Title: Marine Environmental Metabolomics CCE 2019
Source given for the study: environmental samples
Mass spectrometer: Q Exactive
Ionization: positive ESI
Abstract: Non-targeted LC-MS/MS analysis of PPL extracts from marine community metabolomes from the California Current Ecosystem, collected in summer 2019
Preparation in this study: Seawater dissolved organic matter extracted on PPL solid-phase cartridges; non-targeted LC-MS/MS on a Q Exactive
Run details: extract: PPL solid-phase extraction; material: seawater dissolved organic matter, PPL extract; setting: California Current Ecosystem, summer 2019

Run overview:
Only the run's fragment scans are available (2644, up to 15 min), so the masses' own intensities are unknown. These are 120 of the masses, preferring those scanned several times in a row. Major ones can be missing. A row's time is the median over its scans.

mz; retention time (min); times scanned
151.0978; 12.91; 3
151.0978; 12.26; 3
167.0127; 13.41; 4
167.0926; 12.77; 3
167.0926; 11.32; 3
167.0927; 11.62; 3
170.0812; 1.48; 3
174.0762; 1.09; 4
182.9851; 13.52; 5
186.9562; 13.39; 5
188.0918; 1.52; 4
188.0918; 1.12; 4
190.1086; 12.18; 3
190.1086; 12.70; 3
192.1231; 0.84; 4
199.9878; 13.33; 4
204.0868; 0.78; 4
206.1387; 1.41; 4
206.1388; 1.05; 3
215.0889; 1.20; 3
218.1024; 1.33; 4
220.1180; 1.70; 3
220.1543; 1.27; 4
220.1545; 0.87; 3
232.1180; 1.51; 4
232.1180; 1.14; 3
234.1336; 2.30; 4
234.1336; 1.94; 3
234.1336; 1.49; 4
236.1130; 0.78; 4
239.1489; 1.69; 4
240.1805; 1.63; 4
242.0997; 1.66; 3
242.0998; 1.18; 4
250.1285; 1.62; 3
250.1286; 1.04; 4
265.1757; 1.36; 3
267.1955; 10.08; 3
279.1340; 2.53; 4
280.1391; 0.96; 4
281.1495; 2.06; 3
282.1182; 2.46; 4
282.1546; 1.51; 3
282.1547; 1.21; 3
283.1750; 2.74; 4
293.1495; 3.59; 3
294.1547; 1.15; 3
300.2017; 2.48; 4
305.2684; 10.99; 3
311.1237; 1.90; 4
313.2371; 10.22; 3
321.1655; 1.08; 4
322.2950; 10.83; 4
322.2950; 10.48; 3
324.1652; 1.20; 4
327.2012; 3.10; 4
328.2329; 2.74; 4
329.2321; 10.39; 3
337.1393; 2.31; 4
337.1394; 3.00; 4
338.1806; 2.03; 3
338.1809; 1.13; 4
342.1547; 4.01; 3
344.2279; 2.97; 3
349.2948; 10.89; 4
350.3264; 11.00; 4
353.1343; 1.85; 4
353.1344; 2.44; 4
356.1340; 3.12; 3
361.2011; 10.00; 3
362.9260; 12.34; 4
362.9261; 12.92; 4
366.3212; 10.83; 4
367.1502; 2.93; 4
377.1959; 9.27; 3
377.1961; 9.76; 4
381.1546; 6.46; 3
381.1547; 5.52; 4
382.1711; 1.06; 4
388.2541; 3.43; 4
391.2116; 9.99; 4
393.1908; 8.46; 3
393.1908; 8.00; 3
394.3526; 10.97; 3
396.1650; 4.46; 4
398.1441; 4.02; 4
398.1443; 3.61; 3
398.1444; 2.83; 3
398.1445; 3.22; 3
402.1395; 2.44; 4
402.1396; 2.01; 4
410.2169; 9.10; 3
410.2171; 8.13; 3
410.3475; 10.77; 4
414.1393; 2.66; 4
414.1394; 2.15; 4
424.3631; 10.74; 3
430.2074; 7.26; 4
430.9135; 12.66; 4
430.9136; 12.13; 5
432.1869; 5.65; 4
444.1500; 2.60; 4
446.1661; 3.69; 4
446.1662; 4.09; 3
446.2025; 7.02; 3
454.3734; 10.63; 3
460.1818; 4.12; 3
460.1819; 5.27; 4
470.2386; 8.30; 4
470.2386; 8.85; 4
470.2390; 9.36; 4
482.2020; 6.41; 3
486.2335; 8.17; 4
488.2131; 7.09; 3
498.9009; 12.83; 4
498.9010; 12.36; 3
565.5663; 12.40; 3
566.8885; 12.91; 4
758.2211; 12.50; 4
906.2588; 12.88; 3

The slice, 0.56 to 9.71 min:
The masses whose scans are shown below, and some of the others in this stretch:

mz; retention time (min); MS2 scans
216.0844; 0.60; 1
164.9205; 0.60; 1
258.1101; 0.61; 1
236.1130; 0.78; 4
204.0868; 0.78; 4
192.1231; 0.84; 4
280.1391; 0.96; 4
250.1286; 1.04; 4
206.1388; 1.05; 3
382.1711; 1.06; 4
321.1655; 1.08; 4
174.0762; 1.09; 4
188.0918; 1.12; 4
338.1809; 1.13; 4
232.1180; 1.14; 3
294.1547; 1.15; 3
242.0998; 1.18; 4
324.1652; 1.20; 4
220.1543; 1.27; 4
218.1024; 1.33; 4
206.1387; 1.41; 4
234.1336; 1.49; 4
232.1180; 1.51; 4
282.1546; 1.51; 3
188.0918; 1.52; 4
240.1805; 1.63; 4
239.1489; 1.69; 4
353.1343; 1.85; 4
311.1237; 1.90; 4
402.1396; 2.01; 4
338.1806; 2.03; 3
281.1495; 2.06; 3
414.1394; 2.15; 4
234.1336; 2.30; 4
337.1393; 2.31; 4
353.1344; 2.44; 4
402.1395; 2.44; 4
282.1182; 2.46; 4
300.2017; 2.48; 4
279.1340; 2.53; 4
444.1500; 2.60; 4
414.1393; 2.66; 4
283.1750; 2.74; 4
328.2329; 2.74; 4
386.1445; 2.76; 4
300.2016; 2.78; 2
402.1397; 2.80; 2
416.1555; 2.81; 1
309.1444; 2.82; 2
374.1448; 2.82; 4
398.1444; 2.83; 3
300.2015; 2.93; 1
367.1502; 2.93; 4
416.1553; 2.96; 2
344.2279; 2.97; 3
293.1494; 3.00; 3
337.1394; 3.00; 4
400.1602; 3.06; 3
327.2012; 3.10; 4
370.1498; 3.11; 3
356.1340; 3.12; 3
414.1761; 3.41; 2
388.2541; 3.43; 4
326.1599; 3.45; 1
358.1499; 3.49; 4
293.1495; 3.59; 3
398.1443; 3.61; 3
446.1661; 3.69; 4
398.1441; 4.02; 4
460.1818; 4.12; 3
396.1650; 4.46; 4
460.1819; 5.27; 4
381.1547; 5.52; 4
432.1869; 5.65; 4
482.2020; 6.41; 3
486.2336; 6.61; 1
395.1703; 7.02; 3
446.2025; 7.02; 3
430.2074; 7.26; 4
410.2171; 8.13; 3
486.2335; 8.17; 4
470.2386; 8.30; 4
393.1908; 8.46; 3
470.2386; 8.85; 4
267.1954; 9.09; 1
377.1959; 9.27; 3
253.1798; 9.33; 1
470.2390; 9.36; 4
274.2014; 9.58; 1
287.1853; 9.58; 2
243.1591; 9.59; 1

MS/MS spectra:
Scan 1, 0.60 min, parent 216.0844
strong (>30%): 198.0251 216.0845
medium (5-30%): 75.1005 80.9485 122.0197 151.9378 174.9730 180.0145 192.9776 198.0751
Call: Losses from the precursor: H2O to 198.0751. No confident formula. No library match.

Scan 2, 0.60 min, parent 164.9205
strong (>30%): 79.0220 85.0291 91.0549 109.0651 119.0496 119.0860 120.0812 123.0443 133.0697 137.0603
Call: No confident formula. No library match.

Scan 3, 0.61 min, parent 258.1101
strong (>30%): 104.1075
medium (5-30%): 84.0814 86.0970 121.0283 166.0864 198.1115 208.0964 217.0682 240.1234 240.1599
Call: The ion is C8H21NO6P+. Estimated probability 0.98. Likely class: Glycerophospholipids. This scan alone may not settle the call.
Peak formulas, by exact mass:
  m/z 121.0283 C7H5O2+
  m/z 104.1075 C5H14NO+
  m/z 86.0970 C5H12N+
  m/z 84.0814 C5H10N+

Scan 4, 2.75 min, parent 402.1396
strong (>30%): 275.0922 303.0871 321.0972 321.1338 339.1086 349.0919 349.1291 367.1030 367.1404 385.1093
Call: C17H24NO10+; most likely C17H20O10 as [M+NH4]+. No structure assigned. Estimated probability 0.96.
Peak formulas, by exact mass:
  m/z 367.1030 C17H19O9+ loss of H2O + NH3
  m/z 349.0919 C17H17O8+ loss of 2 H2O + NH3
  m/z 339.1086 C16H19O8+ loss of CH5NO2
  m/z 321.0972 C16H17O7+
  m/z 303.0871 C16H15O6+
  m/z 275.0922 C15H15O5+

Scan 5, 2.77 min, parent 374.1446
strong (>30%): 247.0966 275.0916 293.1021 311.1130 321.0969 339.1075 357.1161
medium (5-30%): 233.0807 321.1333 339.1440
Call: C16H24NO9+; most likely C16H20O9 as [M+NH4]+. No structure assigned. Estimated probability 0.98.
Peak formulas, by exact mass:
  m/z 339.1075 C16H19O8+ loss of H2O + NH3
  m/z 311.1130 C15H19O7+ loss of CH5NO2
  m/z 293.1021 C15H17O6+
  m/z 275.0916 C15H15O5+
  m/z 247.0966 C14H15O4+
  m/z 233.0807 C13H13O4+

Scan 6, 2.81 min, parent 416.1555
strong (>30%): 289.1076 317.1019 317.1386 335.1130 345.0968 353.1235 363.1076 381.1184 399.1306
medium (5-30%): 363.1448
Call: C18H26NO10+; most likely C18H22O10 as [M+NH4]+. No structure assigned. Estimated probability 0.97.
Peak formulas, by exact mass:
  m/z 399.1306 C18H23O10+ loss of NH3
  m/z 381.1184 C18H21O9+ loss of H2O + NH3
  m/z 363.1076 C18H19O8+ loss of 2 H2O + NH3
  m/z 353.1235 C17H21O8+ loss of CH5NO2
  m/z 335.1130 C17H19O7+
  m/z 289.1076 C16H17O5+

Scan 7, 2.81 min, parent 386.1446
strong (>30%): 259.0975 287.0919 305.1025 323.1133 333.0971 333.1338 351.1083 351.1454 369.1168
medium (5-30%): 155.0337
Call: C17H24NO9+; most likely C17H20O9 as [M+NH4]+. No structure assigned. Estimated probability 0.93.
Peak formulas, by exact mass:
  m/z 351.1083 C17H19O8+ loss of H2O + NH3
  m/z 333.0971 C17H17O7+ loss of 2 H2O + NH3
  m/z 323.1133 C16H19O7+ loss of CH5NO2
  m/z 305.1025 C16H17O6+
  m/z 287.0919 C16H15O5+
  m/z 259.0975 C15H15O4+
  m/z 155.0337 C7H7O4+

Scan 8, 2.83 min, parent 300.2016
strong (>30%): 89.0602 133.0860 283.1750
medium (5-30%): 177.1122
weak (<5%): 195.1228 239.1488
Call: Best structure, with high confidence: Hexaethylene glycol, OCCOCCOCCOCCOCCOCCO (C12H26O7, [M+NH4]+). Estimated probability 0.95.
Peak formulas, by exact mass:
  m/z 133.0860 C6H13O3+ (piece *CCOCCOCCO)
  m/z 89.0602 C4H9O2+ (piece *CCOCCO)
Chance of each structure for C12H26O7 [M+NH4]+:
  Hexaethylene glycol, OCCOCCOCCOCCOCCOCCO, p=95%
  other, p=5%

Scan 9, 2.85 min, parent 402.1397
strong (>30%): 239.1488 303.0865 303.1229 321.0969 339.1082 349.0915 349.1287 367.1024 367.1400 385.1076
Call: C17H24NO10+; most likely C17H20O10 as [M+NH4]+. No structure assigned. Estimated probability 0.97.
Peak formulas, by exact mass:
  m/z 367.1024 C17H19O9+ loss of H2O + NH3
  m/z 339.1082 C16H19O8+ loss of CH5NO2
  m/z 321.0969 C16H17O7+
  m/z 303.0865 C16H15O6+

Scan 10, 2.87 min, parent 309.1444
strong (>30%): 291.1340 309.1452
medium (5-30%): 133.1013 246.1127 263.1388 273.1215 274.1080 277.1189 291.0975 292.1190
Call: The ion is C15H21N2O5+. Estimated probability 1.00.
Peak formulas, by exact mass:
  m/z 309.1452 C15H21N2O5+ precursor
  m/z 292.1190 C15H18NO5+ loss of NH3
  m/z 291.1340 C15H19N2O4+ loss of H2O
  m/z 277.1189 C14H17N2O4+ loss of CH4O
  m/z 274.1080 C15H16NO4+ loss of H2O + NH3
  m/z 246.1127 C14H16NO3+ loss of CH5NO2
  m/z 133.1013 C10H13+

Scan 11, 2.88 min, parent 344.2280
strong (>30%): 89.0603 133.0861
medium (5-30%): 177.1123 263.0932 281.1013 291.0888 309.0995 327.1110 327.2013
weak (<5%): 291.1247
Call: heptaethylene glycol, OCCOCCOCCOCCOCCOCCOCCO or a close isomer (C14H30O8, [M+NH4]+). Estimated probability 0.90.
Peak formulas, by exact mass:
  m/z 177.1123 C8H17O4+
  m/z 133.0861 C6H13O3+
  m/z 89.0603 C4H9O2+
Chance of each structure for C14H30O8 [M+NH4]+:
  heptaethylene glycol, OCCOCCOCCOCCOCCOCCOCCO, p=15%
  other, p=85%

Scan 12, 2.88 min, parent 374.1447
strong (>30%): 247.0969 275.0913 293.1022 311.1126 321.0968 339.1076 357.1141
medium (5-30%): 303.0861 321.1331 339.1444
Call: C16H24NO9+; most likely C16H20O9 as [M+NH4]+. No structure assigned. Estimated probability 0.98.
Peak formulas, by exact mass:
  m/z 339.1076 C16H19O8+ loss of H2O + NH3
  m/z 311.1126 C15H19O7+ loss of CH5NO2
  m/z 293.1022 C15H17O6+
  m/z 247.0969 C14H15O4+

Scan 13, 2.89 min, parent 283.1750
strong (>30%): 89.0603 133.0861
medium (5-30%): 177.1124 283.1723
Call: Elutes with scan 8, and the two masses fit one molecule, C12H26O7, as [M+NH4]+ there and [M+H]+ here. Level 2: Hexaethylene glycol | C12H26O7 | [M+H]+ | C(O)COCCOCCOCCOCCOCCO.
Peak formulas, by exact mass:
  m/z 177.1124 C8H17O4+ (piece *CCOCCOCCOCCO)
  m/z 133.0861 C6H13O3+ (piece *CCOCCOCCO)
  m/z 89.0603 C4H9O2+ (piece *CCOCCO)

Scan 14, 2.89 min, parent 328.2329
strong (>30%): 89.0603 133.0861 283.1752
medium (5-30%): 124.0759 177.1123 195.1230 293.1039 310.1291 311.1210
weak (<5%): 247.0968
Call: C14H34NO7+; most likely C14H30O7 as [M+NH4]+. No structure assigned. Estimated probability 0.98.
Peak formulas, by exact mass:
  m/z 283.1752 C12H27O7+ loss of C2H7N
  m/z 195.1230 C8H19O5+
  m/z 177.1123 C8H17O4+
  m/z 133.0861 C6H13O3+
  m/z 89.0603 C4H9O2+

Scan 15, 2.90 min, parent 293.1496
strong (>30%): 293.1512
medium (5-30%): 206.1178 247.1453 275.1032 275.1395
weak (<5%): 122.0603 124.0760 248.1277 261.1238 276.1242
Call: The ion is C15H21N2O4+. Estimated probability 0.99.
Peak formulas, by exact mass:
  m/z 293.1512 C15H21N2O4+ precursor
  m/z 276.1242 C15H18NO4+ loss of NH3
  m/z 275.1395 C15H19N2O3+ loss of H2O
  m/z 261.1238 C14H17N2O3+ loss of CH4O
  m/z 247.1453 C14H19N2O2+ loss of CH2O2
  m/z 206.1178 C12H16NO2+ loss of C3H5NO2
  m/z 124.0760 C7H10NO+
  m/z 122.0603 C7H8NO+
Chance of each structure for C15H20N2O4 [M+H]+:
  Epiderstatin, CC1CC(C)C(O)=NC1=CC(=O)CC1CC(=O)N=C(O)C1, p=6%
  Bripiodionen, CC(C)C1OC(=C2C(=O)C(CC(N)=O)N=C2O)C=CC1C, p=5%
  other, p=89%

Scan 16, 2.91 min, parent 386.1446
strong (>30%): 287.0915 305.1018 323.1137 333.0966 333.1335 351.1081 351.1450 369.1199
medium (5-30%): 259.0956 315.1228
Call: C17H24NO9+; most likely C17H20O9 as [M+NH4]+. No structure assigned. Estimated probability 0.94.
Peak formulas, by exact mass:
  m/z 369.1199 C17H21O9+ loss of NH3
  m/z 351.1081 C17H19O8+ loss of H2O + NH3
  m/z 323.1137 C16H19O7+ loss of CH5NO2
  m/z 287.0915 C16H15O5+

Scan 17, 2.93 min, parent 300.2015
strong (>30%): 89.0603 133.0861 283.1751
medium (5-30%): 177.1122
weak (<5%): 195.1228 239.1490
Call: Best structure, with high confidence: Hexaethylene glycol, OCCOCCOCCOCCOCCOCCO (C12H26O7, [M+NH4]+). Estimated probability 0.95.
Peak formulas, by exact mass:
  m/z 133.0861 C6H13O3+ (piece *CCOCCOCCO)
  m/z 89.0603 C4H9O2+ (piece *CCOCCO)
Chance of each structure for C12H26O7 [M+NH4]+:
  Hexaethylene glycol, OCCOCCOCCOCCOCCOCCO, p=95%
  other, p=5%

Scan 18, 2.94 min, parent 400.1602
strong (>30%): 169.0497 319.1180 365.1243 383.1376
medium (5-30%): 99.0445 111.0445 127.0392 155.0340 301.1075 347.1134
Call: C18H26NO9+; most likely C18H22O9 as [M+NH4]+. No structure assigned. Estimated probability 0.97.
Peak formulas, by exact mass:
  m/z 365.1243 C18H21O8+ loss of H2O + NH3
  m/z 347.1134 C18H19O7+ loss of 2 H2O + NH3
  m/z 319.1180 C17H19O6+
  m/z 301.1075 C17H17O5+
  m/z 169.0497 C8H9O4+
  m/z 155.0340 C7H7O4+
  m/z 127.0392 C6H7O3+
  m/z 111.0445 C6H7O2+
  m/z 99.0445 C5H7O2+

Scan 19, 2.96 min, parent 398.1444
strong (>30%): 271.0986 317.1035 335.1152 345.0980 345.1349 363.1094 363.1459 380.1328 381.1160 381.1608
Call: The ion is C18H24NO9+. Estimated probability 0.95.
Peak formulas, by exact mass:
  m/z 363.1094 C18H19O8+ loss of H2O + NH3
  m/z 345.0980 C18H17O7+ loss of 2 H2O + NH3
  m/z 317.1035 C17H17O6+

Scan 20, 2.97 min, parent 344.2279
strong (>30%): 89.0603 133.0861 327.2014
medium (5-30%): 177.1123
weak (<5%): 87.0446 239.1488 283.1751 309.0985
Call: Best structure, with high confidence: heptaethylene glycol, OCCOCCOCCOCCOCCOCCOCCO (C14H30O8, [M+NH4]+). Estimated probability 0.96. Likely class: Organooxygen compounds.
Peak formulas, by exact mass:
  m/z 327.2014 C14H31O8+ loss of NH3
  m/z 177.1123 C8H17O4+ (piece *CCOCCOCCOCCO)
  m/z 133.0861 C6H13O3+ (piece *CCOCCOCCO)
  m/z 89.0603 C4H9O2+ (piece *CCOCCO)
Chance of each structure for C14H30O8 [M+NH4]+:
  heptaethylene glycol, OCCOCCOCCOCCOCCOCCOCCO, p=96%
  other, p=4%

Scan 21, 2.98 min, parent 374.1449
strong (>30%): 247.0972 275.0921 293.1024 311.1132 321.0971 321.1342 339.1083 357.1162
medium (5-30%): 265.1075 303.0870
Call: C16H24NO9+; most likely C16H20O9 as [M+NH4]+. No structure assigned. Estimated probability 0.99.
Peak formulas, by exact mass:
  m/z 339.1083 C16H19O8+ loss of H2O + NH3
  m/z 321.0971 C16H17O7+ loss of 2 H2O + NH3
  m/z 311.1132 C15H19O7+ loss of CH5NO2
  m/z 303.0870 C16H15O6+
  m/z 293.1024 C15H17O6+
  m/z 275.0921 C15H15O5+
  m/z 265.1075 C14H17O5+
  m/z 247.0972 C14H15O4+

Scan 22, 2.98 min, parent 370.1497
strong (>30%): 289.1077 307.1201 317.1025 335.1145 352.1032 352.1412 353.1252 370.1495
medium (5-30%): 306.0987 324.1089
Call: Tentative composition C17H24NO8+. Estimated probability 0.75.
Peak formulas, by exact mass:
  m/z 370.1495 C17H24NO8+ precursor
  m/z 353.1252 C17H21O8+ loss of NH3
  m/z 352.1412 C17H22NO7+ loss of H2O
  m/z 335.1145 C17H19O7+ loss of H2O + NH3
  m/z 324.1089 C15H18NO7+ loss of C2H6O
  m/z 317.1025 C17H17O6+ loss of 2 H2O + NH3
  m/z 306.0987 C15H16NO6+
  m/z 289.1077 C16H17O5+

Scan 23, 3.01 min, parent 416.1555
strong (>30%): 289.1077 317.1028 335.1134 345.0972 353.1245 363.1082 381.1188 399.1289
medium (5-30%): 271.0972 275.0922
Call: C18H26NO10+; most likely C18H22O10 as [M+NH4]+. No structure assigned. Estimated probability 0.97.
Peak formulas, by exact mass:
  m/z 399.1289 C18H23O10+ loss of NH3
  m/z 381.1188 C18H21O9+ loss of H2O + NH3
  m/z 363.1082 C18H19O8+ loss of 2 H2O + NH3
  m/z 353.1245 C17H21O8+ loss of CH5NO2
  m/z 345.0972 C18H17O7+
  m/z 335.1134 C17H19O7+
  m/z 317.1028 C17H17O6+
  m/z 289.1077 C16H17O5+
  m/z 275.0922 C15H15O5+
  m/z 271.0972 C16H15O4+

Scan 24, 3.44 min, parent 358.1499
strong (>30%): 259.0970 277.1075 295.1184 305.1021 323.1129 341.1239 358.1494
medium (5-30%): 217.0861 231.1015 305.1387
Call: The ion is C16H24NO8+. Estimated probability 1.00.
Peak formulas, by exact mass:
  m/z 358.1494 C16H24NO8+ precursor
  m/z 341.1239 C16H21O8+ loss of NH3
  m/z 323.1129 C16H19O7+ loss of H2O + NH3
  m/z 305.1021 C16H17O6+ loss of 2 H2O + NH3
  m/z 295.1184 C15H19O6+ loss of CH5NO2
  m/z 277.1075 C15H17O5+
  m/z 259.0970 C15H15O4+
  m/z 231.1015 C14H15O3+
  m/z 217.0861 C13H13O3+

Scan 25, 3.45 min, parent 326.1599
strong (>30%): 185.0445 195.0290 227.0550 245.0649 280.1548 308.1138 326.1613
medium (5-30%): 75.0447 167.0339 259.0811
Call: C16H24NO6+; most likely C16H23NO6 as [M+H]+. No structure assigned. Estimated probability 0.90.
Peak formulas, by exact mass:
  m/z 326.1613 C16H24NO6+ precursor
  m/z 280.1548 C15H22NO4+ loss of CH2O2
  m/z 227.0550 C10H11O6+ loss of C6H13N
  m/z 195.0290 C9H7O5+
  m/z 185.0445 C8H9O5+
  m/z 167.0339 C8H7O4+
  m/z 75.0447 C3H7O2+

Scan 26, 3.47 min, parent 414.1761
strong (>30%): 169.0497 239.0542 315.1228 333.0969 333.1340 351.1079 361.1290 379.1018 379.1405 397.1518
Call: C19H28NO9+; most likely C19H24O9 as [M+NH4]+. No structure assigned. Estimated probability 0.96.
Peak formulas, by exact mass:
  m/z 397.1518 C19H25O9+ loss of NH3
  m/z 379.1405 C19H23O8+ loss of H2O + NH3
  m/z 361.1290 C19H21O7+ loss of 2 H2O + NH3
  m/z 351.1079 C17H19O8+
  m/z 333.1340 C18H21O6+
  m/z 315.1228 C18H19O5+
  m/z 169.0497 C8H9O4+

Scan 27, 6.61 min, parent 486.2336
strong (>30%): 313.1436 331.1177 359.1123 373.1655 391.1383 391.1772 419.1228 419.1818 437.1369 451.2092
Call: C23H36NO10+; most likely C23H32O10 as [M+NH4]+. No structure assigned. Some main peaks are unassigned, so the spectrum may be mixed.

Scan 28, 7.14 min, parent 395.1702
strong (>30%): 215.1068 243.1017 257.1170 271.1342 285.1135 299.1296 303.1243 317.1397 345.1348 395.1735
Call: C20H27O8+; most likely C20H26O8 as [M+H]+. No structure assigned. Estimated probability 0.96.
Peak formulas, by exact mass:
  m/z 395.1735 C20H27O8+ precursor
  m/z 345.1348 C19H21O6+
  m/z 317.1397 C18H21O5+ loss of C2H6O3
  m/z 303.1243 C17H19O5+ loss of C3H8O3
  m/z 299.1296 C18H19O4+
  m/z 285.1135 C17H17O4+
  m/z 271.1342 C17H19O3+
  m/z 243.1017 C15H15O3+
  m/z 215.1068 C14H15O2+

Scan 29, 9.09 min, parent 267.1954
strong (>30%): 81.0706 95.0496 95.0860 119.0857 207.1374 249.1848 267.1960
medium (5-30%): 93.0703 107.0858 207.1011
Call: The ion is C16H27O3+. Estimated probability 1.00.
Peak formulas, by exact mass:
  m/z 267.1960 C16H27O3+ precursor
  m/z 119.0857 C9H11+
  m/z 107.0858 C8H11+
  m/z 95.0860 C7H11+
  m/z 95.0496 C6H7O+
  m/z 93.0703 C7H9+
  m/z 81.0706 C6H9+

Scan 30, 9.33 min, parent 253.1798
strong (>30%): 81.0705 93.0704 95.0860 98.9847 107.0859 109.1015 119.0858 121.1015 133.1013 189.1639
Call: The ion is C15H25O3+. Estimated probability 1.00.
Peak formulas, by exact mass:
  m/z 189.1639 C14H21+ loss of CH2O2 + H2O
  m/z 133.1013 C10H13+
  m/z 121.1015 C9H13+
  m/z 119.0858 C9H11+
  m/z 109.1015 C8H13+
  m/z 107.0859 C8H11+
  m/z 95.0860 C7H11+
  m/z 93.0704 C7H9+
  m/z 81.0705 C6H9+

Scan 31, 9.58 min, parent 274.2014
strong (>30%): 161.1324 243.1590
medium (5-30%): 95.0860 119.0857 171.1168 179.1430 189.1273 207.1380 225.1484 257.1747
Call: C14H28NO4+; most likely C14H24O4 as [M+NH4]+. No structure assigned.

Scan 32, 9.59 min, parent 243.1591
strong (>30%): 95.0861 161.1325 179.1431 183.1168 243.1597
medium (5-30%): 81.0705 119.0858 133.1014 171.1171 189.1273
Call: The ion is C13H23O4+. Estimated probability 1.00.
Peak formulas, by exact mass:
  m/z 243.1597 C13H23O4+ precursor
  m/z 189.1273 C13H17O+ loss of 3 H2O
  m/z 179.1431 C12H19O+ loss of CH2O2 + H2O
  m/z 171.1171 C13H15+
  m/z 161.1325 C12H17+
  m/z 133.1014 C10H13+
  m/z 119.0858 C9H11+
  m/z 95.0861 C7H11+
  m/z 81.0705 C6H9+

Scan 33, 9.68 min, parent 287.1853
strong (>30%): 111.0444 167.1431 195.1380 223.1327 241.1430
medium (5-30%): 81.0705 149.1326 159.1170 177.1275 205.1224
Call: C15H27O5+; most likely C15H26O5 as [M+H]+. No structure assigned. Estimated probability 0.87.
Peak formulas, by exact mass:
  m/z 205.1224 C13H17O2+
  m/z 195.1380 C12H19O2+ loss of C3H8O3
  m/z 177.1275 C12H17O+
  m/z 167.1431 C11H19O+
  m/z 159.1170 C12H15+
  m/z 149.1326 C11H17+
  m/z 111.0444 C6H7O2+
  m/z 81.0705 C6H9+

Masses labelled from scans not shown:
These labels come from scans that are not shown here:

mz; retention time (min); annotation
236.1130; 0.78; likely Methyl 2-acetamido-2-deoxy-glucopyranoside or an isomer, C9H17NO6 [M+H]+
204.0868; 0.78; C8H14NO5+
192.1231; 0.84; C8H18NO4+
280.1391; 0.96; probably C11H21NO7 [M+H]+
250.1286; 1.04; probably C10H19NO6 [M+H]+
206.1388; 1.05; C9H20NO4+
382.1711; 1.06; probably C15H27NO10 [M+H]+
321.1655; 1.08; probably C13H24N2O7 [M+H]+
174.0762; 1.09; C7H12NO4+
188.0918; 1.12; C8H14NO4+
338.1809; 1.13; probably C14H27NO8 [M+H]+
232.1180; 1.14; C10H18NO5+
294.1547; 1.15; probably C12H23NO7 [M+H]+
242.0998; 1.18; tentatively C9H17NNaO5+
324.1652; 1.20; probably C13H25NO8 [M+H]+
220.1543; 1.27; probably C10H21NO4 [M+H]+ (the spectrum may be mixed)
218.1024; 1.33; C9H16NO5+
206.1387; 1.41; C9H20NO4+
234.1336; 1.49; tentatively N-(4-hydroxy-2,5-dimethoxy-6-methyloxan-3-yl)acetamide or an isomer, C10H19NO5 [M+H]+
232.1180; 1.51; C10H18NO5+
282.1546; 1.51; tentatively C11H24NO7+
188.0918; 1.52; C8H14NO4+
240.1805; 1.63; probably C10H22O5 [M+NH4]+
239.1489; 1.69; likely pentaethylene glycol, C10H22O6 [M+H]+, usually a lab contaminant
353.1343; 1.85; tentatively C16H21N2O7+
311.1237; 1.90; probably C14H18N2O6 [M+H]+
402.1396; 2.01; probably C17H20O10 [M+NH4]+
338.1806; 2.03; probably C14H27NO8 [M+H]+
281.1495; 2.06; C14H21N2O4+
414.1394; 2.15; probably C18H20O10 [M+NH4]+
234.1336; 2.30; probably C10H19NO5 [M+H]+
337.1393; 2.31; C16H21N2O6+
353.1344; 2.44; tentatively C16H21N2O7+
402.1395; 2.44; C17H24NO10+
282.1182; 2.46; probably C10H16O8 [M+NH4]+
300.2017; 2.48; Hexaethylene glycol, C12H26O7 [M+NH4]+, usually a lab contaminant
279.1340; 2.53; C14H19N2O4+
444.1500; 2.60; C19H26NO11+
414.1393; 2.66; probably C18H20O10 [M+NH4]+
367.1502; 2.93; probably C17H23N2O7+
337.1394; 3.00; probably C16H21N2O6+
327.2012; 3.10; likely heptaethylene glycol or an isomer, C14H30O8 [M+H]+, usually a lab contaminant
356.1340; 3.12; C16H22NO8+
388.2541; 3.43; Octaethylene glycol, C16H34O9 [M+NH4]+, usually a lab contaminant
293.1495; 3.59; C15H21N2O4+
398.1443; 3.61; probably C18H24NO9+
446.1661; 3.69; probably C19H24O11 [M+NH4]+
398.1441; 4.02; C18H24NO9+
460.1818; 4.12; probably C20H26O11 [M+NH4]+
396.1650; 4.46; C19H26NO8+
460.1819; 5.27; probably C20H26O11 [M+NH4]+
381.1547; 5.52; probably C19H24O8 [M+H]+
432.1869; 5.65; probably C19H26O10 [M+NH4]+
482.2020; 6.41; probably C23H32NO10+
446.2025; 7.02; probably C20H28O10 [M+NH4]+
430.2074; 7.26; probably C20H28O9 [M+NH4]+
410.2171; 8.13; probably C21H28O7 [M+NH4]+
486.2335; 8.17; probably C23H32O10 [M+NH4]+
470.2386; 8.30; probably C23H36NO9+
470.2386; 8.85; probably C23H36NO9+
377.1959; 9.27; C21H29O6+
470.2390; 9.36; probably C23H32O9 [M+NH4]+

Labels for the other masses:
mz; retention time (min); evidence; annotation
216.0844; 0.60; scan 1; not assigned
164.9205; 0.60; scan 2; not assigned
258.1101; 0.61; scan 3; probably C8H21NO6P+
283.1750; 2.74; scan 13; putatively Hexaethylene glycol, C12H26O7 [M+H]+, usually a lab contaminant
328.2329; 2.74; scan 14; probably C14H30O7 [M+NH4]+
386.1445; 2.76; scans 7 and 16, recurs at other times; probably C17H20O9 [M+NH4]+ (perhaps background, or a peak's tail)
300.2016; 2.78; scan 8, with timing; probably [M+NH4]+ of the molecule that gives 283.1750 (putatively Hexaethylene glycol), usually a lab contaminant
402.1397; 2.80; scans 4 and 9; probably C17H20O10 [M+NH4]+
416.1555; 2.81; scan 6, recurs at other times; probably C18H22O10 [M+NH4]+ (perhaps background, or a peak's tail)
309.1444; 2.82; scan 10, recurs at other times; C15H21N2O5+ (perhaps background, or a peak's tail)
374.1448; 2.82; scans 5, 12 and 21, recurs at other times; probably C16H20O9 [M+NH4]+ (perhaps background, or a peak's tail)
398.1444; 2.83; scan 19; C18H24NO9+
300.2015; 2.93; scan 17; Hexaethylene glycol, C12H26O7 [M+NH4]+, usually a lab contaminant
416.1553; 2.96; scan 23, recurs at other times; probably C18H22O10 [M+NH4]+ (perhaps background, or a peak's tail)
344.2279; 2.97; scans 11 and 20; heptaethylene glycol or an isomer, C14H30O8 [M+NH4]+, usually a lab contaminant
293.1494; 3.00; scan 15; C15H21N2O4+
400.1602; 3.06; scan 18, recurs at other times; probably C18H22O9 [M+NH4]+ (perhaps background, or a peak's tail)
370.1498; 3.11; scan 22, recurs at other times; tentatively C17H24NO8+ (perhaps background, or a peak's tail)
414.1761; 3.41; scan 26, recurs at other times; probably C19H24O9 [M+NH4]+ (perhaps background, or a peak's tail)
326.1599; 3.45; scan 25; probably C16H23NO6 [M+H]+
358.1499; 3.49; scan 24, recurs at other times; C16H24NO8+ (perhaps background, or a peak's tail)
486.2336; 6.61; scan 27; probably C23H32O10 [M+NH4]+ (the spectrum may be mixed)
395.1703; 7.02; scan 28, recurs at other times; probably C20H26O8 [M+H]+ (perhaps background, or a peak's tail)
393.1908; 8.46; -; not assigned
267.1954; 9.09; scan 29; C16H27O3+
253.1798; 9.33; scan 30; C15H25O3+
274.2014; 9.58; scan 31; probably C14H24O4 [M+NH4]+
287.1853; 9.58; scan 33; probably C15H26O5 [M+H]+
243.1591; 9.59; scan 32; C13H23O4+

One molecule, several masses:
- At 2.74 min, 2 masses probably come from one molecule, putatively Hexaethylene glycol (C12H26O7), usually a lab contaminant: 283.1750 [M+H]+ and 300.2016 [M+NH4]+.